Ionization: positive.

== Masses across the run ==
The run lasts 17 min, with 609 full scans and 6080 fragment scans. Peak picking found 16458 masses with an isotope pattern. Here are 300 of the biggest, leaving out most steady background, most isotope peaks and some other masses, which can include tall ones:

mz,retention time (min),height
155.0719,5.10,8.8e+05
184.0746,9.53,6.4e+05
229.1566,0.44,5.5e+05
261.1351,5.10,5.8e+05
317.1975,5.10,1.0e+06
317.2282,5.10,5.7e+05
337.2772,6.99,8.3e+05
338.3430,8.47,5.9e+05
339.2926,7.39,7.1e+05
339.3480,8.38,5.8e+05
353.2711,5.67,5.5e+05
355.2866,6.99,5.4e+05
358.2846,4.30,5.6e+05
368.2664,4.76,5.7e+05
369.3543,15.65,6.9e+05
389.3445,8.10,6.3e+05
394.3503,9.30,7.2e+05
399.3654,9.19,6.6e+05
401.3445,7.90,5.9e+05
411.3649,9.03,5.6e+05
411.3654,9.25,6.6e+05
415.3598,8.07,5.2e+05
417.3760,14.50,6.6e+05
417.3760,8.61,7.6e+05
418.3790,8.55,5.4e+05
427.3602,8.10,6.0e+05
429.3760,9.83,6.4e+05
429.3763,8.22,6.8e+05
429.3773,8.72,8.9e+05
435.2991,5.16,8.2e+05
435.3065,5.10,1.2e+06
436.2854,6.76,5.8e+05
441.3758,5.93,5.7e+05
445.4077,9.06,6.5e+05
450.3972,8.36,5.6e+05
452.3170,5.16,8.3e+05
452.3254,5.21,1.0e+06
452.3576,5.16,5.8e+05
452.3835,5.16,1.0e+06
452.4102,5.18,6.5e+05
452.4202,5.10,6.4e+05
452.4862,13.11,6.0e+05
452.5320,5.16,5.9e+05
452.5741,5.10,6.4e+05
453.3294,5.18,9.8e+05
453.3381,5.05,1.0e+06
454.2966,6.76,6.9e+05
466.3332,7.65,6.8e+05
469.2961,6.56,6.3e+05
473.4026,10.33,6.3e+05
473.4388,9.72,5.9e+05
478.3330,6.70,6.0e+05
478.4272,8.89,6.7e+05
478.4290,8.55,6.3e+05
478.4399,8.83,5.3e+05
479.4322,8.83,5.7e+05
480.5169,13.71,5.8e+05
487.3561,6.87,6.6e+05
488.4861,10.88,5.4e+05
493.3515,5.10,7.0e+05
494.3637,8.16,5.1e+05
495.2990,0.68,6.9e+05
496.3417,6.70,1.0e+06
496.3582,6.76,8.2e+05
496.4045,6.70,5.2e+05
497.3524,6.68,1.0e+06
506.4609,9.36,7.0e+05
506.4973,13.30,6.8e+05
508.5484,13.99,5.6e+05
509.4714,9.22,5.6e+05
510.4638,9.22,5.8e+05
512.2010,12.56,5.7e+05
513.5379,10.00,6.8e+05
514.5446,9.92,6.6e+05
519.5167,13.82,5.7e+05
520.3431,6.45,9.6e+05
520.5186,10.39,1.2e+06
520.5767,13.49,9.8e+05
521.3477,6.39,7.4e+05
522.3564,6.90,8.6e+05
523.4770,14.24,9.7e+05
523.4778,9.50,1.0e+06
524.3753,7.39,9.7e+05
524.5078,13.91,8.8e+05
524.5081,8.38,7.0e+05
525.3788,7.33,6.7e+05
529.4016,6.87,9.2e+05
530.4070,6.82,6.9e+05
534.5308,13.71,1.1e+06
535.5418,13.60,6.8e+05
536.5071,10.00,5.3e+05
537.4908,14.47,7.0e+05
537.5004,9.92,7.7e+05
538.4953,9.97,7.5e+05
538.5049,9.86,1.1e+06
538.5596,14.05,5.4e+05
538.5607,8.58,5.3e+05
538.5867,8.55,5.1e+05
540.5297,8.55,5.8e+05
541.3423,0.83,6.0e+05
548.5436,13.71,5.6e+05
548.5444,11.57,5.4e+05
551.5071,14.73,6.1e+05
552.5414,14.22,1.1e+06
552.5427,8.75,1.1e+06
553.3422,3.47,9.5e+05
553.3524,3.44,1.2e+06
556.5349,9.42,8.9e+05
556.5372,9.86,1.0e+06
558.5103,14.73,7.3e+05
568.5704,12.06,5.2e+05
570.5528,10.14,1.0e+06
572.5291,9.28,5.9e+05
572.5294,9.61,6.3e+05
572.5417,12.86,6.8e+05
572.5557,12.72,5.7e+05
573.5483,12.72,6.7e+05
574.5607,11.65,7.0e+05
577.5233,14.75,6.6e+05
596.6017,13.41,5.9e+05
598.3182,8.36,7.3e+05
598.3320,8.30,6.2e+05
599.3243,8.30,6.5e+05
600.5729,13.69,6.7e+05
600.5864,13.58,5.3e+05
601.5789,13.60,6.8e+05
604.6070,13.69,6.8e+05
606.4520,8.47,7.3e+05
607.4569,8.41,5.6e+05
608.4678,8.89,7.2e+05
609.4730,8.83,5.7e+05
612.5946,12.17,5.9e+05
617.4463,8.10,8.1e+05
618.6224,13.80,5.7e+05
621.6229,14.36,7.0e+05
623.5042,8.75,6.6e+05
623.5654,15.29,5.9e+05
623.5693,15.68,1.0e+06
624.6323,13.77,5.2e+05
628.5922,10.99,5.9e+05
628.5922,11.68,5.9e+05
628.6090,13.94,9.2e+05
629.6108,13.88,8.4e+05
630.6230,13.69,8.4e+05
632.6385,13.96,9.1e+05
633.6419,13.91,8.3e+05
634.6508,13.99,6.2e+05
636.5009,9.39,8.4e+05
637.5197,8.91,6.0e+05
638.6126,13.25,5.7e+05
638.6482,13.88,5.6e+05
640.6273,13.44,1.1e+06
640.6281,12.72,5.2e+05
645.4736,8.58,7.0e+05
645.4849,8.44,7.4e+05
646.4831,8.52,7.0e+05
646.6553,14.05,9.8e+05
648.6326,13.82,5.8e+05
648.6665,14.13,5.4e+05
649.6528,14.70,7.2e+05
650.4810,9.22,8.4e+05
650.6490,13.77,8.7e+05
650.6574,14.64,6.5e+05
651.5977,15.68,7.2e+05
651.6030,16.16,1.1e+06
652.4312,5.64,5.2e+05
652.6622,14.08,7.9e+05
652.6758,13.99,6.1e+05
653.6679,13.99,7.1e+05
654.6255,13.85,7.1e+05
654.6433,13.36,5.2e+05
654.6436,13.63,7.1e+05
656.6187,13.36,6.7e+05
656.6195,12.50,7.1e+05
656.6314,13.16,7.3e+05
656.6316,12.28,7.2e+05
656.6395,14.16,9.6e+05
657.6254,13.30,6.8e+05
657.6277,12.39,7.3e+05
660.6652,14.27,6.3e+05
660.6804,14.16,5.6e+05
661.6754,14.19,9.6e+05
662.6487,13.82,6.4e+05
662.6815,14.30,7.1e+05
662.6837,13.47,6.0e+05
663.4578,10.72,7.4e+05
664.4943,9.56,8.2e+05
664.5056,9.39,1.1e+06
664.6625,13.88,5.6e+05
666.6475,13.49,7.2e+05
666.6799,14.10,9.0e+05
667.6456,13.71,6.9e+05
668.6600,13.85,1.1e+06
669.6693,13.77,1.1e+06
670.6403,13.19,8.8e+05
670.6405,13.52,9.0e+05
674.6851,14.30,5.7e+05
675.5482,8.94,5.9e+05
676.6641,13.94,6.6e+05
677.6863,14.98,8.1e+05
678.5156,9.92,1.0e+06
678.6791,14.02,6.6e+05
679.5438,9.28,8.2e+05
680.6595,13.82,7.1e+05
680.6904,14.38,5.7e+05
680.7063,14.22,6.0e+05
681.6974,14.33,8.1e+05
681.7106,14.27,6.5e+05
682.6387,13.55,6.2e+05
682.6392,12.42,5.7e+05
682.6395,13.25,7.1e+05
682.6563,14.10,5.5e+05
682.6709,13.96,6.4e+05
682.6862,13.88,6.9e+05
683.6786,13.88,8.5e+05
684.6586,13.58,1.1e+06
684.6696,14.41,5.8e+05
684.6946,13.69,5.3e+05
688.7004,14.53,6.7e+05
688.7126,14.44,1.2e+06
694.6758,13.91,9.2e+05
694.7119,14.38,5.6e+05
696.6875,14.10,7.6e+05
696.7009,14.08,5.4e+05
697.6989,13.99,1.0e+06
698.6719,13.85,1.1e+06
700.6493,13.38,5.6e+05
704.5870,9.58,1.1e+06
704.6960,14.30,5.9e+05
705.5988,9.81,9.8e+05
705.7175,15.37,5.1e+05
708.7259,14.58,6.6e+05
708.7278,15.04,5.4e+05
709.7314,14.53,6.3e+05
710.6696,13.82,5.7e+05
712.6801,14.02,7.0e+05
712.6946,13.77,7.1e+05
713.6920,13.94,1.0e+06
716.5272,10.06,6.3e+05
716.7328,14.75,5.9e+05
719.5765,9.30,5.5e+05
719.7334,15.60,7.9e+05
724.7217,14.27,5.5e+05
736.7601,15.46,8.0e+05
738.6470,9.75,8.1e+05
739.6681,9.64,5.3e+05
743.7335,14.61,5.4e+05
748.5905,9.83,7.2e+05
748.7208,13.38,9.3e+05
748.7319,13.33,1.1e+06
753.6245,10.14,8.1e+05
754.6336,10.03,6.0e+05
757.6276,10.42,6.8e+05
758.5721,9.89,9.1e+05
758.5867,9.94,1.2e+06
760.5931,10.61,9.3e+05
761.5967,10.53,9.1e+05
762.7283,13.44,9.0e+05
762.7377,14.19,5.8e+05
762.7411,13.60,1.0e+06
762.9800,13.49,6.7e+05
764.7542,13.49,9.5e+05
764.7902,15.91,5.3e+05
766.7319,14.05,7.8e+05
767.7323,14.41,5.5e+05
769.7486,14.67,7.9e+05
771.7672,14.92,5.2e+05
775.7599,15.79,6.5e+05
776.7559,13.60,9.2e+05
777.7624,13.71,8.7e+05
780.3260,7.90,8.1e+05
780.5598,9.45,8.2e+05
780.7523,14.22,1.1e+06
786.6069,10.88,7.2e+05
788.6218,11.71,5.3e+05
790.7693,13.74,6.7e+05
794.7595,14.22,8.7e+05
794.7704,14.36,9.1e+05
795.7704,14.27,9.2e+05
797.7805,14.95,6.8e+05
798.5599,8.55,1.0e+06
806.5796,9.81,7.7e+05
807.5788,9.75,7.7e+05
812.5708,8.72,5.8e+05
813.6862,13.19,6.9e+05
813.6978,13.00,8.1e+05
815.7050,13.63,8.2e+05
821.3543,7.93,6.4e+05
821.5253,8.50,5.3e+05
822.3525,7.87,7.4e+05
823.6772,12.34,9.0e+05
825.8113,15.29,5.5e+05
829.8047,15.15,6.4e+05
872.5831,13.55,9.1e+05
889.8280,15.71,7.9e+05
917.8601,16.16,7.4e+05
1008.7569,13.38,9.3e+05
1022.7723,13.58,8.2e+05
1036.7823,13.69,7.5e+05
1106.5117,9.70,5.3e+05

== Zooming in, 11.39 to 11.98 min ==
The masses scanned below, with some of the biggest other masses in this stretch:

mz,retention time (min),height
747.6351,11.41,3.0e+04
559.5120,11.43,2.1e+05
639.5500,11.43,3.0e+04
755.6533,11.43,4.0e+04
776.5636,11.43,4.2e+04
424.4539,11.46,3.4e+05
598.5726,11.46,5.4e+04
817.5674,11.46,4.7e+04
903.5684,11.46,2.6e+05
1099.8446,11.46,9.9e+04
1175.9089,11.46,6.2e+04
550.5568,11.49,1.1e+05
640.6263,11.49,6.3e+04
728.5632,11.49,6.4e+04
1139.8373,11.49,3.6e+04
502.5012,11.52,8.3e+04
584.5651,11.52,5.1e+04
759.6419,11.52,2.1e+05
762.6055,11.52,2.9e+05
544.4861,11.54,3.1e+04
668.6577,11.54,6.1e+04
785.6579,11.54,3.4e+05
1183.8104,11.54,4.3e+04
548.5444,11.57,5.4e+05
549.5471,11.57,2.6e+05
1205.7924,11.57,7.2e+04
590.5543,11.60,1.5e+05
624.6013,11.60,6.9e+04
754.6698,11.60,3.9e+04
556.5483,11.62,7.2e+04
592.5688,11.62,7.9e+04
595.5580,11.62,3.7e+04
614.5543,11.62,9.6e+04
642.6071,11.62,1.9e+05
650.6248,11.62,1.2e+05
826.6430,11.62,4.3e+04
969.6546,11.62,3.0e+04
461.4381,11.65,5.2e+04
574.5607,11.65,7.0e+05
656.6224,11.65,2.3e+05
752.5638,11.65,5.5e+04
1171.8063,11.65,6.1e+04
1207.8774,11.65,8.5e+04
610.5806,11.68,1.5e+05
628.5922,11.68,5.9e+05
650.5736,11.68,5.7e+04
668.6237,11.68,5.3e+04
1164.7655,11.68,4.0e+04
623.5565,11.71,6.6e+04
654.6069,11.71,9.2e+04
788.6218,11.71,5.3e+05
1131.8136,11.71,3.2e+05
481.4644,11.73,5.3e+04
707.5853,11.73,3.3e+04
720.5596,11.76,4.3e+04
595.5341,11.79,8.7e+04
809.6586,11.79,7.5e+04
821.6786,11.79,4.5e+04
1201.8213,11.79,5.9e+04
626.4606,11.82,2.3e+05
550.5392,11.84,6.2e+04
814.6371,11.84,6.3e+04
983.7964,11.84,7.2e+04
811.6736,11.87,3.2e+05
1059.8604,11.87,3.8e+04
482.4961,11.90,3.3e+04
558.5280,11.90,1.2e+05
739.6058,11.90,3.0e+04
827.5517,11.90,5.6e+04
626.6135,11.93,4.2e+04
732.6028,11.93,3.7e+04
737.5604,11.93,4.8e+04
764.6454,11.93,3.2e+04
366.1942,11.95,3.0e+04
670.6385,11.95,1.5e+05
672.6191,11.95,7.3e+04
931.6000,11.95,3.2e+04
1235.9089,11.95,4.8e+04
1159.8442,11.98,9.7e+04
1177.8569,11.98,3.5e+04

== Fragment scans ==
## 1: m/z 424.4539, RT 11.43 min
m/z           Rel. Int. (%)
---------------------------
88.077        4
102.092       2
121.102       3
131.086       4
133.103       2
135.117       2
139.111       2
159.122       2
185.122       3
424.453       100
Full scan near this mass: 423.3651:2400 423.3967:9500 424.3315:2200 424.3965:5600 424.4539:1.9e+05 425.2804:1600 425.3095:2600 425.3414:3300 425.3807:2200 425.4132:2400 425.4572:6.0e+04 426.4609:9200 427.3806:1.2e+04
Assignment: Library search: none. Ranked ion formulas (unconfirmed): C28H58NO+, score 0.74. Top candidate: [M+H]+ of C28H57NO. If C28H58NO+: fragments: 135.117 C10H15+, 121.102 C9H13+, 102.092 C5H12NO+, 88.077 C4H10NO+.

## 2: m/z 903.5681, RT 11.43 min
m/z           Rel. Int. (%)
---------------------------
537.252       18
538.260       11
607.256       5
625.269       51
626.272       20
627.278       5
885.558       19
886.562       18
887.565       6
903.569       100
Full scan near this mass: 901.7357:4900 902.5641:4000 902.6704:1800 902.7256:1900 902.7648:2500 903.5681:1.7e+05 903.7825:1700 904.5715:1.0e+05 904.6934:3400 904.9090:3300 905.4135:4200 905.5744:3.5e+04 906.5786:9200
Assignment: Tentative composition C55H75N4O7+. This spectrum alone may not be enough to confirm it.
Chance of each structure for C55H74N4O7 [M+H]+: 11% C=Cc1c(C)c2cc3nc(c4c5nc(cc6[nH]c(cc1[nH]2)c(C)c6CC)C(C)=C5C(=O)OC4(O)C(=O)OC)C(CCC(=O)OCC=C(C)CCCC(C)CCCC(C)CCCC(C)C)C3C; 89% something else
Peak formulas, by exact mass: m/z 537.252 C32H33N4O4+; m/z 538.260 C34H36NO5+; m/z 607.256 C35H35N4O6+; m/z 625.269 C35H37N4O7+; m/z 885.558 C55H73N4O6+ (loss of H2O); m/z 886.562 C55H74N4O6+•; m/z 903.569 C55H75N4O7+ (precursor)

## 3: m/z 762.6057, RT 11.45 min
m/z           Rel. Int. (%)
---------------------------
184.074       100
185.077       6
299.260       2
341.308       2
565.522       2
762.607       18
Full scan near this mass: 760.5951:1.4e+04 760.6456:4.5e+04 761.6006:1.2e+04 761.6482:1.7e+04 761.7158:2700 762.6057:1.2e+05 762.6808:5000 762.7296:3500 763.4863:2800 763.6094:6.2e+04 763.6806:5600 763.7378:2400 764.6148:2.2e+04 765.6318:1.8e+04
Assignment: phosphatidylcholine; PC 34:0; C42H84NO8P; [M+H]+. Sum composition; the individual chains are not resolved.
Peak formulas, by exact mass: m/z 184.074 C5H15NO4P+; m/z 762.607 C42H85NO8P+ (precursor)

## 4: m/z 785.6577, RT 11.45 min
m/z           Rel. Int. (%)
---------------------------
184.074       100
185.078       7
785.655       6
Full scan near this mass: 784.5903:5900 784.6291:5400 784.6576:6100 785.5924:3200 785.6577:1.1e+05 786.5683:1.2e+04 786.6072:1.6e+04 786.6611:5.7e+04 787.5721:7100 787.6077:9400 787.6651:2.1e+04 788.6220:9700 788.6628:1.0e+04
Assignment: SM 40:2;O2, C45H89N2O6P, [M+H]+; sphingomyelin by its class-specific fragments.
Peak formulas, by exact mass: m/z 184.074 C5H15NO4P+; m/z 785.655 C45H90N2O6P+ (precursor)

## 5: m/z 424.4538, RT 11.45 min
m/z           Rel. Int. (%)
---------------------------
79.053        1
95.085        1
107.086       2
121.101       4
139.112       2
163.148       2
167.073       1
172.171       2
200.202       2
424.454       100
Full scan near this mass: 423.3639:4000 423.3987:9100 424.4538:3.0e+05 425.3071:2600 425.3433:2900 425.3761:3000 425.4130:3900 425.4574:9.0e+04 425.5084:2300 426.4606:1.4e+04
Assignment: Tentative composition C28H58NO+.

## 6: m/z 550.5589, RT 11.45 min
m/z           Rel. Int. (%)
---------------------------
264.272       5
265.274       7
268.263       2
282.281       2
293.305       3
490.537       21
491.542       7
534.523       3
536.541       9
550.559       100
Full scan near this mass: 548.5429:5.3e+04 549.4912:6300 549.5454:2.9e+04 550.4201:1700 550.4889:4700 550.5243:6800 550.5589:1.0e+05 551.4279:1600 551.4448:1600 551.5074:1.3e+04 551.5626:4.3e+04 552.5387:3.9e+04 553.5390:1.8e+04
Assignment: Tentatively the lipid Cer 36:0;O2 (C36H73NO3, [M+H-H2O]+).
Peak formulas, by exact mass: m/z 268.263 C17H34NO+; m/z 282.281 C18H36NO+; m/z 490.537 C34H68N+ (loss of C2H4O2); m/z 534.523 C35H68NO2+ (loss of CH4); m/z 536.541 C35H70NO2+ (loss of CH2); m/z 550.559 C36H72NO2+ (precursor)

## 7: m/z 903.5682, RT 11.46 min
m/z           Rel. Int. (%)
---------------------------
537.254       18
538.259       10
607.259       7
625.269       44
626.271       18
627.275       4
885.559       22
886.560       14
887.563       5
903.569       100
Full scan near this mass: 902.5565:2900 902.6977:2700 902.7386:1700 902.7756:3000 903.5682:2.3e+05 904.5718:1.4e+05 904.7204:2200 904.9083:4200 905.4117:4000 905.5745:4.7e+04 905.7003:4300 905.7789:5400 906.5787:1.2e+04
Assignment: Tentative composition C55H75N4O7+. This spectrum alone may not be enough to confirm it.
Chance of each structure for C55H74N4O7 [M+H]+: 11% C=Cc1c(C)c2cc3nc(c4c5nc(cc6[nH]c(cc1[nH]2)c(C)c6CC)C(C)=C5C(=O)OC4(O)C(=O)OC)C(CCC(=O)OCC=C(C)CCCC(C)CCCC(C)CCCC(C)C)C3C; 89% something else
Peak formulas, by exact mass: m/z 537.254 C32H33N4O4+; m/z 607.259 C35H35N4O6+; m/z 625.269 C35H37N4O7+; m/z 885.559 C55H73N4O6+ (loss of H2O); m/z 886.560 C55H74N4O6+•; m/z 903.569 C55H75N4O7+ (precursor)

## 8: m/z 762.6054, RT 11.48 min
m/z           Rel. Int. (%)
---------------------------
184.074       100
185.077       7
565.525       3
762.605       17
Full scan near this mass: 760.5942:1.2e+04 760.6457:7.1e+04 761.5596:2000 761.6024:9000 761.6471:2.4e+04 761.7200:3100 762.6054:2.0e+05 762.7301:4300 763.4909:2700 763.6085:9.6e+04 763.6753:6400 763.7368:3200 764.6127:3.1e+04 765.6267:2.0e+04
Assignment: Level 3: PC 34:0 | C42H84NO8P | [M+H]+.
Peak formulas, by exact mass: m/z 184.074 C5H15NO4P+; m/z 762.605 C42H85NO8P+ (precursor)

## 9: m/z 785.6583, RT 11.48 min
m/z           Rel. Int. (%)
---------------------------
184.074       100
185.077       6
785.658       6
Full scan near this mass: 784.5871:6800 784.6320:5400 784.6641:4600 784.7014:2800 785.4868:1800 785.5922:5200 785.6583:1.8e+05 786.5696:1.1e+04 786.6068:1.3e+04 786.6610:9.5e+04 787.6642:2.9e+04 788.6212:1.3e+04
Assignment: Lipid SM 40:2;O2 (C45H89N2O6P, [M+H]+); chains and positions are not fixed.
Peak formulas, by exact mass: m/z 184.074 C5H15NO4P+; m/z 785.658 C45H90N2O6P+ (precursor)

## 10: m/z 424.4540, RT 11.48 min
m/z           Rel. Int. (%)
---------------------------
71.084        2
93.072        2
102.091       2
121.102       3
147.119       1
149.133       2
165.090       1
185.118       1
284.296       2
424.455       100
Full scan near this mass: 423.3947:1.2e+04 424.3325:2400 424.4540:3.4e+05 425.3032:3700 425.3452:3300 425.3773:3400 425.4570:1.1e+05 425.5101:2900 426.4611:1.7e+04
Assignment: Tentative composition C28H58NO+.

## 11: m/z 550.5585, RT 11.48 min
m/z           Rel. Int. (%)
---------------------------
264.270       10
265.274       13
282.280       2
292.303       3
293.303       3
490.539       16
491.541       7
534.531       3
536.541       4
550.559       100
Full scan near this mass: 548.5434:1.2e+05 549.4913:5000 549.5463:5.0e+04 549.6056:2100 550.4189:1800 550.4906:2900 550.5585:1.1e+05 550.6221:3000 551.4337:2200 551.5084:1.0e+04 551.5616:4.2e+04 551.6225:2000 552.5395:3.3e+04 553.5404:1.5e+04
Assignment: Tentatively the lipid Cer 36:0;O2 (C36H73NO3, [M+H-H2O]+).
Peak formulas, by exact mass: m/z 264.270 C18H34N+; m/z 282.280 C18H36NO+; m/z 490.539 C34H68N+ (loss of C2H4O2); m/z 536.541 C35H70NO2+ (loss of CH2); m/z 550.559 C36H72NO2+ (precursor)

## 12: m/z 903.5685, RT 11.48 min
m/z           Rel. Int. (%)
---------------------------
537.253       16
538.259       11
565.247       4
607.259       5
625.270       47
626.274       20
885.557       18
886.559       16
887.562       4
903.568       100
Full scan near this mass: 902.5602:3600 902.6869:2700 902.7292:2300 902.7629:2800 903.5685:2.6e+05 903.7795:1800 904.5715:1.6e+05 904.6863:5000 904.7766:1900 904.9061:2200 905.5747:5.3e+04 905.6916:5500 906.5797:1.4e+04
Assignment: Tentative composition C55H75N4O7+. This spectrum alone may not be enough to confirm it.
Chance of each structure for C55H74N4O7 [M+H]+: 11% C=Cc1c(C)c2cc3nc(c4c5nc(cc6[nH]c(cc1[nH]2)c(C)c6CC)C(C)=C5C(=O)OC4(O)C(=O)OC)C(CCC(=O)OCC=C(C)CCCC(C)CCCC(C)CCCC(C)C)C3C; 89% something else
Peak formulas, by exact mass: m/z 537.253 C32H33N4O4+; m/z 565.247 C33H33N4O5+; m/z 607.259 C35H35N4O6+; m/z 625.270 C35H37N4O7+; m/z 885.557 C55H73N4O6+ (loss of H2O); m/z 886.559 C55H74N4O6+•; m/z 903.568 C55H75N4O7+ (precursor)

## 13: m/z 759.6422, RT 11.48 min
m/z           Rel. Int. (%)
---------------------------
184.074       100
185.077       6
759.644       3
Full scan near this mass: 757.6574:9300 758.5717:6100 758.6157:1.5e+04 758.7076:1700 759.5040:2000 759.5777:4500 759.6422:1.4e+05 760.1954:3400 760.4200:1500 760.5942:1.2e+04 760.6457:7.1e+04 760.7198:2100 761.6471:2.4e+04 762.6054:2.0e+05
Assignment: sphingomyelin; SM 38:1;O2; C43H87N2O6P; [M+H]+. Only the total of carbons and double bonds is known.
Peak formulas, by exact mass: m/z 184.074 C5H15NO4P+; m/z 759.644 C43H88N2O6P+ (precursor)

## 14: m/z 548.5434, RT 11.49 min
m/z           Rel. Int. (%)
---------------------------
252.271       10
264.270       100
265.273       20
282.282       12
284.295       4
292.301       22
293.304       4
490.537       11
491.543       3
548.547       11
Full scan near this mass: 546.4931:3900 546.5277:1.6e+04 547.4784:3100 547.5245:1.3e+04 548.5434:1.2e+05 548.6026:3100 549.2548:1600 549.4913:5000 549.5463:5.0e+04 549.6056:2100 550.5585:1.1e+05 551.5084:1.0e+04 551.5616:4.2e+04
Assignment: Fragments are those of a ceramide. Mass fits Cer 18:1;O2/18:0, C36H71NO3, as [M+H-H2O]+.
Peak formulas, by exact mass: m/z 252.271 C17H34N+; m/z 264.270 C18H34N+; m/z 282.282 C18H36NO+; m/z 284.295 C18H38NO+; m/z 292.301 C20H38N+; m/z 490.537 C34H68N+ (loss of C2H2O2); m/z 548.547 C36H70NO2+ (precursor)

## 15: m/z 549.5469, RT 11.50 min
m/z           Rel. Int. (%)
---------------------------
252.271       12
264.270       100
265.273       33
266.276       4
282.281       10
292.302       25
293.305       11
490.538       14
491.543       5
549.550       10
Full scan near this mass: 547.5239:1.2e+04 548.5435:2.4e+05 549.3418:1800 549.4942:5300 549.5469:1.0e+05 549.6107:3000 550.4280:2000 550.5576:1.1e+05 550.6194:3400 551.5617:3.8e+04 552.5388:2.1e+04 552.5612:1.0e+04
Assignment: Tentatively the lipid Cer 36:1;O2 (C36H71NO3, [M+H-H2O]+). The selected precursor is its M+1 isotope peak.

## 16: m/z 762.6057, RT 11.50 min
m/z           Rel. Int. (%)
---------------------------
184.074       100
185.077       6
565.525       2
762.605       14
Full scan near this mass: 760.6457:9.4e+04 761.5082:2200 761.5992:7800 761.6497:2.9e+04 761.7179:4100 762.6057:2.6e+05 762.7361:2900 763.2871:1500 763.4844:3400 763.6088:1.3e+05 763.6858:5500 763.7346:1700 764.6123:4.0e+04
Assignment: [M+H]+ of PC 34:0, C42H84NO8P (rule-based lipid annotation). Only the total of carbons and double bonds is known.
Peak formulas, by exact mass: m/z 184.074 C5H15NO4P+; m/z 762.605 C42H85NO8P+ (precursor)

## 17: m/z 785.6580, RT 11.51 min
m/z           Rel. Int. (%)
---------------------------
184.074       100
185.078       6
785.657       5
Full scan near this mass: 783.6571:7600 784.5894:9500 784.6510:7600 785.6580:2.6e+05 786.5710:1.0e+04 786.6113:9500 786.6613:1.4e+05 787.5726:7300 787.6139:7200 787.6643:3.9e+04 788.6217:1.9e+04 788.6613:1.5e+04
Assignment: Lipid SM 40:2;O2 (C45H89N2O6P, [M+H]+); chains and positions are not fixed.
Peak formulas, by exact mass: m/z 184.074 C5H15NO4P+; m/z 785.657 C45H90N2O6P+ (precursor)

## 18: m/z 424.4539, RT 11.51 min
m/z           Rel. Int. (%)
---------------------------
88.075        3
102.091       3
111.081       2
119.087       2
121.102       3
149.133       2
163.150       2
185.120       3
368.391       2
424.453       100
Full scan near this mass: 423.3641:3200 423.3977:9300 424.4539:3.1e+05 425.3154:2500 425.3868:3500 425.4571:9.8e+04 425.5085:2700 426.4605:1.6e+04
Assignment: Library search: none. Ranked ion formulas (unconfirmed): C28H58NO+, score 0.75. Top candidate: [M+H]+ of C28H57NO. If C28H58NO+: fragment formulas: 368.391 C24H50NO+, 163.150 C12H19+, 149.133 C11H17+, 121.102 C9H13+, 111.081 C7H11O+, 102.091 C5H12NO+. Losses from the precursor: C4H8 to 368.391.

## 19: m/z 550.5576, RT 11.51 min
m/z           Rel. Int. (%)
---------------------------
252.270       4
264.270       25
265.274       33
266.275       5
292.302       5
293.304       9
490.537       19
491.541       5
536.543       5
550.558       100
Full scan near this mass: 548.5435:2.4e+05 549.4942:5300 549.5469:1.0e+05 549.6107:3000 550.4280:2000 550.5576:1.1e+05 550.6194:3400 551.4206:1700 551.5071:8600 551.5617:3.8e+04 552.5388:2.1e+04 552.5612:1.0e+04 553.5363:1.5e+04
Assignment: Tentative composition C36H72NO2+.
Peak formulas, by exact mass: m/z 252.270 C17H34N+; m/z 264.270 C18H34N+; m/z 292.302 C20H38N+; m/z 490.537 C34H68N+ (loss of C2H4O2); m/z 536.543 C35H70NO2+ (loss of CH2); m/z 550.558 C36H72NO2+ (precursor)

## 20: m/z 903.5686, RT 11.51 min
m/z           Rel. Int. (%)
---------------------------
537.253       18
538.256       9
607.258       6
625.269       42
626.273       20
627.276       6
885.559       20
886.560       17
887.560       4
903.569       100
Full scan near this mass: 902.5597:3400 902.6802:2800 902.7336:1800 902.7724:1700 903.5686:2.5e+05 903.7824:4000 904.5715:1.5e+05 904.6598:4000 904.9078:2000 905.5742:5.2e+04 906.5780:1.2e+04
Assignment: Tentative composition C55H75N4O7+. This spectrum alone may not be enough to confirm it.
Chance of each structure for C55H74N4O7 [M+H]+: 11% C=Cc1c(C)c2cc3nc(c4c5nc(cc6[nH]c(cc1[nH]2)c(C)c6CC)C(C)=C5C(=O)OC4(O)C(=O)OC)C(CCC(=O)OCC=C(C)CCCC(C)CCCC(C)CCCC(C)C)C3C; 89% something else
Peak formulas, by exact mass: m/z 537.253 C32H33N4O4+; m/z 538.256 C29H36N3O7+; m/z 607.258 C35H35N4O6+; m/z 625.269 C35H37N4O7+; m/z 885.559 C55H73N4O6+ (loss of H2O); m/z 886.560 C55H74N4O6+•; m/z 903.569 C55H75N4O7+ (precursor)

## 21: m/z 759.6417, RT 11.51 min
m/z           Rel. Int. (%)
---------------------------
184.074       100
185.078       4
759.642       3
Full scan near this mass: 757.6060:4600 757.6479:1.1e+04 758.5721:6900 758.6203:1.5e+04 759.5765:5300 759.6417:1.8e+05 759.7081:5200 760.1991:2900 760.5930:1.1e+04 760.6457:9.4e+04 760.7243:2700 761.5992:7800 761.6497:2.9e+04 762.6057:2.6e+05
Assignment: [M+H]+ of SM 38:1;O2, C43H87N2O6P (rule-based lipid annotation). Sum composition; the individual chains are not resolved.
Peak formulas, by exact mass: m/z 184.074 C5H15NO4P+; m/z 759.642 C43H88N2O6P+ (precursor)

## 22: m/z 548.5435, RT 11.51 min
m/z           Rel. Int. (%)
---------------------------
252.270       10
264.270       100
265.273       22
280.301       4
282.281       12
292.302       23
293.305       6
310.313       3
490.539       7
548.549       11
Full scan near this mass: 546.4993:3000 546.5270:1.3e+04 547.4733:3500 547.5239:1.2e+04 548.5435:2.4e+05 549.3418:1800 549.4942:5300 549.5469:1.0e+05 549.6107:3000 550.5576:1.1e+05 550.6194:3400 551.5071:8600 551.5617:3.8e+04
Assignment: Lipid: Cer 18:1;O2/18:0 (C36H71NO3, [M+H-H2O]+). Double-bond positions are not determined.
Peak formulas, by exact mass: m/z 252.270 C17H34N+; m/z 264.270 C18H34N+; m/z 282.281 C18H36NO+; m/z 292.302 C20H38N+; m/z 490.539 C34H68N+ (loss of C2H2O2)

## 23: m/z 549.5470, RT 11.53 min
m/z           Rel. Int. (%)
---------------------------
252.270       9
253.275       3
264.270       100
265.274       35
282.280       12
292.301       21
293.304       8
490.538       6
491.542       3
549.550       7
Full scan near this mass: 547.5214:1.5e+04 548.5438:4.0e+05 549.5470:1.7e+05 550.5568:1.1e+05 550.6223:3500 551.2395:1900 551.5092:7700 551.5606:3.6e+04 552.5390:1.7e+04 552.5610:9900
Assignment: Tentatively the lipid Cer 36:1;O2 (C36H71NO3, [M+H-H2O]+). The selected precursor is its M+1 isotope peak.

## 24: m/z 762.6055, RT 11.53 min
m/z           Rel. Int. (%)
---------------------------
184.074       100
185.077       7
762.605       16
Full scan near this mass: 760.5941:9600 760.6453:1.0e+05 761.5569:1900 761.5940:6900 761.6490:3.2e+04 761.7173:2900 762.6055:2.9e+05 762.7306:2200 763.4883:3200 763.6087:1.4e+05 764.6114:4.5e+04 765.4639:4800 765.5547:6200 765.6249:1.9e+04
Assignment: [M+H]+ of PC 34:0, C42H84NO8P (rule-based lipid annotation).
Peak formulas, by exact mass: m/z 184.074 C5H15NO4P+; m/z 762.605 C42H85NO8P+ (precursor)

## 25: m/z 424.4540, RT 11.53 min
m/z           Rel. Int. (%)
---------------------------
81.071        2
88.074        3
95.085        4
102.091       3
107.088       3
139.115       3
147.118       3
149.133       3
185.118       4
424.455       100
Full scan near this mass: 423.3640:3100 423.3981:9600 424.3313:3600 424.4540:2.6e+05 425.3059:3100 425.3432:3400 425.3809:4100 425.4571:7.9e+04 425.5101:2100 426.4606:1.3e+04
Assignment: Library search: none. Formula: undetermined. Fragments with one fitting formula: 149.133 C11H17+, 147.118 C11H15+, 95.085 C7H11+, 81.071 C6H9+.

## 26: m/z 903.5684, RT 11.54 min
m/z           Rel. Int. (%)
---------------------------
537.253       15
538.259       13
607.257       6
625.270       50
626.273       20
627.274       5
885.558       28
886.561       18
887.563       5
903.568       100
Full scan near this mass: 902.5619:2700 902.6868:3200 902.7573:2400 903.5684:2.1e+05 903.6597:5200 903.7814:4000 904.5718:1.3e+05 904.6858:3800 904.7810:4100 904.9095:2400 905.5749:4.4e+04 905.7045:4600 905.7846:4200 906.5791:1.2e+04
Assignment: Tentative composition C55H75N4O7+. This spectrum alone may not be enough to confirm it.
Chance of each structure for C55H74N4O7 [M+H]+: 11% C=Cc1c(C)c2cc3nc(c4c5nc(cc6[nH]c(cc1[nH]2)c(C)c6CC)C(C)=C5C(=O)OC4(O)C(=O)OC)C(CCC(=O)OCC=C(C)CCCC(C)CCCC(C)CCCC(C)C)C3C; 89% something else
Peak formulas, by exact mass: m/z 537.253 C32H33N4O4+; m/z 607.257 C35H35N4O6+; m/z 625.270 C35H37N4O7+; m/z 885.558 C55H73N4O6+ (loss of H2O); m/z 886.561 C55H74N4O6+•; m/z 903.568 C55H75N4O7+ (precursor)

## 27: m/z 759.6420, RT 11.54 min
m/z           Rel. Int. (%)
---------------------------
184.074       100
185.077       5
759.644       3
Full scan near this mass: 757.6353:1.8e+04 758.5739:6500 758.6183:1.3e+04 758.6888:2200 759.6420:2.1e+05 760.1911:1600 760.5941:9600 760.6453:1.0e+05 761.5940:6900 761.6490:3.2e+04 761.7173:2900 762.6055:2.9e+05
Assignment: SM 38:1;O2, C43H87N2O6P, [M+H]+; sphingomyelin by its class-specific fragments. Sum composition; the individual chains are not resolved.
Peak formulas, by exact mass: m/z 184.074 C5H15NO4P+; m/z 759.644 C43H88N2O6P+ (precursor)

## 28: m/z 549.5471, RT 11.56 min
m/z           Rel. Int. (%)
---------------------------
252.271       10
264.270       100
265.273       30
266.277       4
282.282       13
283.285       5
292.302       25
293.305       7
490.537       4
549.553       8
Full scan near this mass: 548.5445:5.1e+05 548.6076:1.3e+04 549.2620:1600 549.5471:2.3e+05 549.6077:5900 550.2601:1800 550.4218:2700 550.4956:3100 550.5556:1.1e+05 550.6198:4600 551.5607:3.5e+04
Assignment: Tentatively the lipid Cer 36:1;O2 (C36H71NO3, [M+H-H2O]+). The selected precursor is its M+1 isotope peak.

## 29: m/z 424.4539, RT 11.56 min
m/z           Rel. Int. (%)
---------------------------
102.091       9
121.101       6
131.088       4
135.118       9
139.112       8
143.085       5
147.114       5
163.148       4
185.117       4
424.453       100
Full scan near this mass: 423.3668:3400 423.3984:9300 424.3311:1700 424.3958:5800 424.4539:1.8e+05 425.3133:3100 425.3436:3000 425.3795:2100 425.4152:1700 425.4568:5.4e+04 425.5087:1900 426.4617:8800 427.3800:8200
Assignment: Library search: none. Ranked ion formulas (unconfirmed): C28H58NO+, score 0.62. Top candidate: [M+H]+ of C28H57NO. If C28H58NO+: assigned ions: 163.148 C12H19+, 139.112 C9H15O+, 135.118 C10H15+, 121.101 C9H13+, 102.091 C5H12NO+.

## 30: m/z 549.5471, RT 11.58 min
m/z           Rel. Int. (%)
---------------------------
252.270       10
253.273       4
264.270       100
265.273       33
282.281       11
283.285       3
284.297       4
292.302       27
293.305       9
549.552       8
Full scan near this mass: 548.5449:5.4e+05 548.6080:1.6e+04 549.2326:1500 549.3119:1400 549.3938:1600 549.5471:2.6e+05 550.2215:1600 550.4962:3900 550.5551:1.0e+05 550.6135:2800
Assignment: Tentatively the lipid Cer 36:1;O2 (C36H71NO3, [M+H-H2O]+). The selected precursor is its M+1 isotope peak.

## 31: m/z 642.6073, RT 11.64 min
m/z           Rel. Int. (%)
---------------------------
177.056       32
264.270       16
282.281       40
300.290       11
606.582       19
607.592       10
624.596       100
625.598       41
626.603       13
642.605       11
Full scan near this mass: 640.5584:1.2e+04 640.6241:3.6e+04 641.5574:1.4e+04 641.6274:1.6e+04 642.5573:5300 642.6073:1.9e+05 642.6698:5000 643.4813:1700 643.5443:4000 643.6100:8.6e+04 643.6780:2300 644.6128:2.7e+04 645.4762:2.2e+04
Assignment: Probably Cer 39:0;O4, C39H79NO5, as [M+H]+.
Peak formulas, by exact mass: m/z 264.270 C18H34N+; m/z 282.281 C18H36NO+; m/z 300.290 C18H38NO2+; m/z 606.582 C39H76NO3+ (loss of 2 H2O); m/z 624.596 C39H78NO4+ (loss of H2O); m/z 642.605 C39H80NO5+ (precursor)

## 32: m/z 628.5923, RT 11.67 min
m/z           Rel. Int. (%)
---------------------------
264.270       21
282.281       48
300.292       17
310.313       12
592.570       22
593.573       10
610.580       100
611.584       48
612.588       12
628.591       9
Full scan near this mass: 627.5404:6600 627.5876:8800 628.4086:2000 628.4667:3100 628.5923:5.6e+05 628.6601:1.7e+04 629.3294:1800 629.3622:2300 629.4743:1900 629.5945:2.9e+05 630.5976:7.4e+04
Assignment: Likely formula C38H77NO5 ([M+H]+, ion C38H78NO5+).
Peak formulas, by exact mass: m/z 264.270 C18H34N+; m/z 282.281 C18H36NO+; m/z 300.292 C18H38NO2+; m/z 310.313 C20H40NO+; m/z 592.570 C38H74NO3+ (loss of 2 H2O); m/z 610.580 C38H76NO4+ (loss of H2O); m/z 628.591 C38H78NO5+ (precursor)

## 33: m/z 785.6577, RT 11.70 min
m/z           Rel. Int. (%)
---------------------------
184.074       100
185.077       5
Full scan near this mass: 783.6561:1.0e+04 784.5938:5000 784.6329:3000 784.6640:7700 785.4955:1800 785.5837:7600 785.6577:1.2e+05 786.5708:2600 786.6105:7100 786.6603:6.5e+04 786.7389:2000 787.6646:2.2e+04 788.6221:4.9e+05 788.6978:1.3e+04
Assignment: Likely formula C45H89N2O6P ([M+H]+, ion C45H90N2O6P+).
Peak formulas, by exact mass: m/z 184.074 C5H15NO4P+

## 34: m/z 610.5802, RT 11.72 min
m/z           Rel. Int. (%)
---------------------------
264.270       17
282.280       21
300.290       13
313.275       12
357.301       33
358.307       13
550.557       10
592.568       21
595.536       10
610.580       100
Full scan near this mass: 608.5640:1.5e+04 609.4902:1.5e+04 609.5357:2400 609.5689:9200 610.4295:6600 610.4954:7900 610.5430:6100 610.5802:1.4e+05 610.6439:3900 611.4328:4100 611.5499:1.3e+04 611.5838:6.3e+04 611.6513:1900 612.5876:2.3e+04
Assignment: Appears at about the same time as scan 32, and together they fit one molecule, C38H77NO5, as [M+H]+ there and [M+H-H2O]+ here. So this ion is probably C38H76NO4+.
Peak formulas, by exact mass: m/z 264.270 C18H34N+; m/z 282.280 C18H36NO+; m/z 300.290 C18H38NO2+; m/z 313.275 C19H37O3+; m/z 357.301 C21H41O4+; m/z 550.557 C36H72NO2+ (loss of C2H4O2); m/z 592.568 C38H74NO3+ (loss of H2O); m/z 610.580 C38H76NO4+ (precursor)

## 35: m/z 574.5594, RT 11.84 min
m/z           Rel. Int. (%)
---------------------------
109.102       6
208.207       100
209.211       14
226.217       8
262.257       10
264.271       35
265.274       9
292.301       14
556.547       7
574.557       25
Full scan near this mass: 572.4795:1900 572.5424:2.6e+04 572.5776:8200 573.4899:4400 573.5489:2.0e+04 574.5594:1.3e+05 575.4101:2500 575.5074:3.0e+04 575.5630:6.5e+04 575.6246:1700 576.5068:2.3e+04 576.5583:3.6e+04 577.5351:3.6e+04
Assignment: [M+H-H2O]+ of Cer 38:2;O2, C38H73NO3 (rule-based lipid annotation).
Peak formulas, by exact mass: m/z 109.102 C8H13+; m/z 208.207 C14H26N+; m/z 226.217 C14H28NO+; m/z 264.271 C18H34N+; m/z 292.301 C20H38N+; m/z 556.547 C38H70NO+ (loss of H2O); m/z 574.557 C38H72NO2+ (precursor)

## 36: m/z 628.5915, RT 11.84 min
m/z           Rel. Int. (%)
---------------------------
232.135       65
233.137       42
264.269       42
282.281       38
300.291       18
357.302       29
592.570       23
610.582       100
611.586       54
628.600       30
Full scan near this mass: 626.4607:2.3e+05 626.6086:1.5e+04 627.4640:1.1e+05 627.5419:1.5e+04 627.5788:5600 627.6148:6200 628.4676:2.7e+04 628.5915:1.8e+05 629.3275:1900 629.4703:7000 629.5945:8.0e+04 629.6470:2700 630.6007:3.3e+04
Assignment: Probably Cer 38:0;O4, C38H77NO5, as [M+H]+.
Peak formulas, by exact mass: m/z 264.269 C18H34N+; m/z 282.281 C18H36NO+; m/z 300.291 C18H38NO2+; m/z 357.302 C21H41O4+; m/z 592.570 C38H74NO3+ (loss of 2 H2O); m/z 610.582 C38H76NO4+ (loss of H2O)

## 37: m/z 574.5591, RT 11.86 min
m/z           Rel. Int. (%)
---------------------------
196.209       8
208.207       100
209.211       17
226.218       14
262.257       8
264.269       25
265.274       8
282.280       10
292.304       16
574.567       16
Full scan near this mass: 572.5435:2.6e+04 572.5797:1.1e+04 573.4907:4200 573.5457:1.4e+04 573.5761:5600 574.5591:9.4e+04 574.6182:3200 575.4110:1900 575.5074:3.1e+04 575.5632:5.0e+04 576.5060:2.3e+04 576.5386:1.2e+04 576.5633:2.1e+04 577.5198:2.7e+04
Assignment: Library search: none. Ranked ion formulas (unconfirmed): C38H72NO2+, score 0.92. If C38H72NO2+: fragments: 282.280 C18H36NO+, 264.269 C18H34N+, 226.218 C14H28NO+, 208.207 C14H26N+.

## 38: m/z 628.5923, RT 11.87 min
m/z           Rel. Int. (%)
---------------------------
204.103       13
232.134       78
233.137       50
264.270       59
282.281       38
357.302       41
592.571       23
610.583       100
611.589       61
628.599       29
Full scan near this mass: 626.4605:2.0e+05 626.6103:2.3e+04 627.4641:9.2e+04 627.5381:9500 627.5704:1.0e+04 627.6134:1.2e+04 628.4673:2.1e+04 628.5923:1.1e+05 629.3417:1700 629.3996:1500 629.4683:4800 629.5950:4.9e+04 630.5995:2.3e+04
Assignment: The ion is C38H78NO5+.

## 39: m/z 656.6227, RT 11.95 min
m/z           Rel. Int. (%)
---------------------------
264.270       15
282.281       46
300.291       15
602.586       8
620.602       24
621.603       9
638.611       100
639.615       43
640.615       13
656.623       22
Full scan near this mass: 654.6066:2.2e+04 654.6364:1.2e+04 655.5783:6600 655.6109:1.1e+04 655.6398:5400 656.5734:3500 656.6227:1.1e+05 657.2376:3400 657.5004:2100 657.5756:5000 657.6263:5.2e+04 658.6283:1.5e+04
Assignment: Likely formula C40H81NO5 ([M+H]+, ion C40H82NO5+).
Peak formulas, by exact mass: m/z 264.270 C18H34N+; m/z 282.281 C18H36NO+; m/z 300.291 C18H38NO2+; m/z 602.586 C40H76NO2+ (loss of 3 H2O); m/z 620.602 C40H78NO3+ (loss of 2 H2O); m/z 638.611 C40H80NO4+ (loss of H2O); m/z 656.623 C40H82NO5+ (precursor)

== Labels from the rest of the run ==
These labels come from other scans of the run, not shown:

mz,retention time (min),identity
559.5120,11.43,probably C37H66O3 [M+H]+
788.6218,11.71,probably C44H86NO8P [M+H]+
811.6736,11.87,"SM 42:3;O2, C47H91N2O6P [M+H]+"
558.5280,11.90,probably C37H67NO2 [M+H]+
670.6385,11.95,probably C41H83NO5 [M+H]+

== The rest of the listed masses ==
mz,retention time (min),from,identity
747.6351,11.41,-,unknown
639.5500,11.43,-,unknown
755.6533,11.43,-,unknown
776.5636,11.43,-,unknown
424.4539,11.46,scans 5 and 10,tentatively C28H58NO+
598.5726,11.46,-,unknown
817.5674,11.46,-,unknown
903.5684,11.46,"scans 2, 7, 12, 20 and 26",tentatively C55H75N4O7+
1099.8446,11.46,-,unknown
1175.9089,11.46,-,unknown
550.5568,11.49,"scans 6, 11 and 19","tentatively Cer 36:0;O2, C36H73NO3 [M+H-H2O]+"
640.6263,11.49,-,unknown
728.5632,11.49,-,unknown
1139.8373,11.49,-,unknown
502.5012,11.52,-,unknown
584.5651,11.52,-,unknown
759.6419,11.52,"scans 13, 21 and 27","SM 38:1;O2, C43H87N2O6P [M+H]+"
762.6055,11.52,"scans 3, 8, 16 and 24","PC 34:0, C42H84NO8P [M+H]+"
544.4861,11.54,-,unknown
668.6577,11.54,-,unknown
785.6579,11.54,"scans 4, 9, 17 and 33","SM 40:2;O2, C45H89N2O6P [M+H]+"
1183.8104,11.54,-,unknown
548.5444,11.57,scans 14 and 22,"Cer 18:1;O2/18:0, C36H71NO3 [M+H-H2O]+"
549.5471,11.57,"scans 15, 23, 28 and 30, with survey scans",probably an isotope peak of 548.5444
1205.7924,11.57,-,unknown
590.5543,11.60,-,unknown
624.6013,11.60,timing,probably [M+H-H2O]+ of the molecule that gives 642.6071 (likely Cer 39:0;O4)
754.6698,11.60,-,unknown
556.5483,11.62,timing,probably [M+H-2H2O]+ of the molecule that gives 574.5607 (Cer 38:2;O2)
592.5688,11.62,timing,probably [M+H-2H2O]+ of the molecule that gives 628.5922 (likely Cer 38:0;O4)
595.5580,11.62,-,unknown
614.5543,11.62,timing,probably [M+Na]+ of the molecule that gives 574.5607 (Cer 38:2;O2)
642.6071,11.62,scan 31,"likely Cer 39:0;O4, C39H79NO5 [M+H]+"
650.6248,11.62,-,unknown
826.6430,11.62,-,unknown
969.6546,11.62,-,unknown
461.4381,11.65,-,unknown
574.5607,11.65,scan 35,"Cer 38:2;O2, C38H73NO3 [M+H-H2O]+"
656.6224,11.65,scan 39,probably C40H81NO5 [M+H]+
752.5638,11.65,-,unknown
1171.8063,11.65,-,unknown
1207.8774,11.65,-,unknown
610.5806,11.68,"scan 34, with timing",probably [M+H-H2O]+ of the molecule that gives 628.5922 (likely Cer 38:0;O4)
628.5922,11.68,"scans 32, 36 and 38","likely Cer 38:0;O4, C38H77NO5 [M+H]+"
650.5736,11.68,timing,probably [M+Na]+ of the molecule that gives 628.5922 (likely Cer 38:0;O4)
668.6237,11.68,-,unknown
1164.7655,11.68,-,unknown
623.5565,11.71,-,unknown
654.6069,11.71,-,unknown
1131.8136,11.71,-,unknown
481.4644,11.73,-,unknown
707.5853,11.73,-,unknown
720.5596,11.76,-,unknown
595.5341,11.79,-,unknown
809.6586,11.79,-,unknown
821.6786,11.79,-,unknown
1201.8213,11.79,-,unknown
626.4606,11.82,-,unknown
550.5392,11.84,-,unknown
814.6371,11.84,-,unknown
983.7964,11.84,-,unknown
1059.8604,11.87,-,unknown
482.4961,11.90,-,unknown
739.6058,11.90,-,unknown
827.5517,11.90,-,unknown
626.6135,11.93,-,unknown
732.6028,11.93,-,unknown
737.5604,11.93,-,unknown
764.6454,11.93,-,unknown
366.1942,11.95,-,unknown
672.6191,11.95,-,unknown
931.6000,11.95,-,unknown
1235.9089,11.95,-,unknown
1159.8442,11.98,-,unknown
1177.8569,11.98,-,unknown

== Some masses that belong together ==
- At 11.62 min, 2 masses probably come from one molecule, likely Cer 39:0;O4 (C39H79NO5): 642.6071 [M+H]+ and 624.6013 [M+H-H2O]+.
- At 11.65 min, 3 masses probably come from one molecule, Cer 38:2;O2 (C38H73NO3): 574.5607 [M+H-H2O]+, 614.5543 [M+Na]+ and 556.5483 [M+H-2H2O]+.
- At 11.68 min, 4 masses probably come from one molecule, likely Cer 38:0;O4 (C38H77NO5): 628.5922 [M+H]+, 650.5736 [M+Na]+, 610.5806 [M+H-H2O]+ and 592.5688 [M+H-2H2O]+.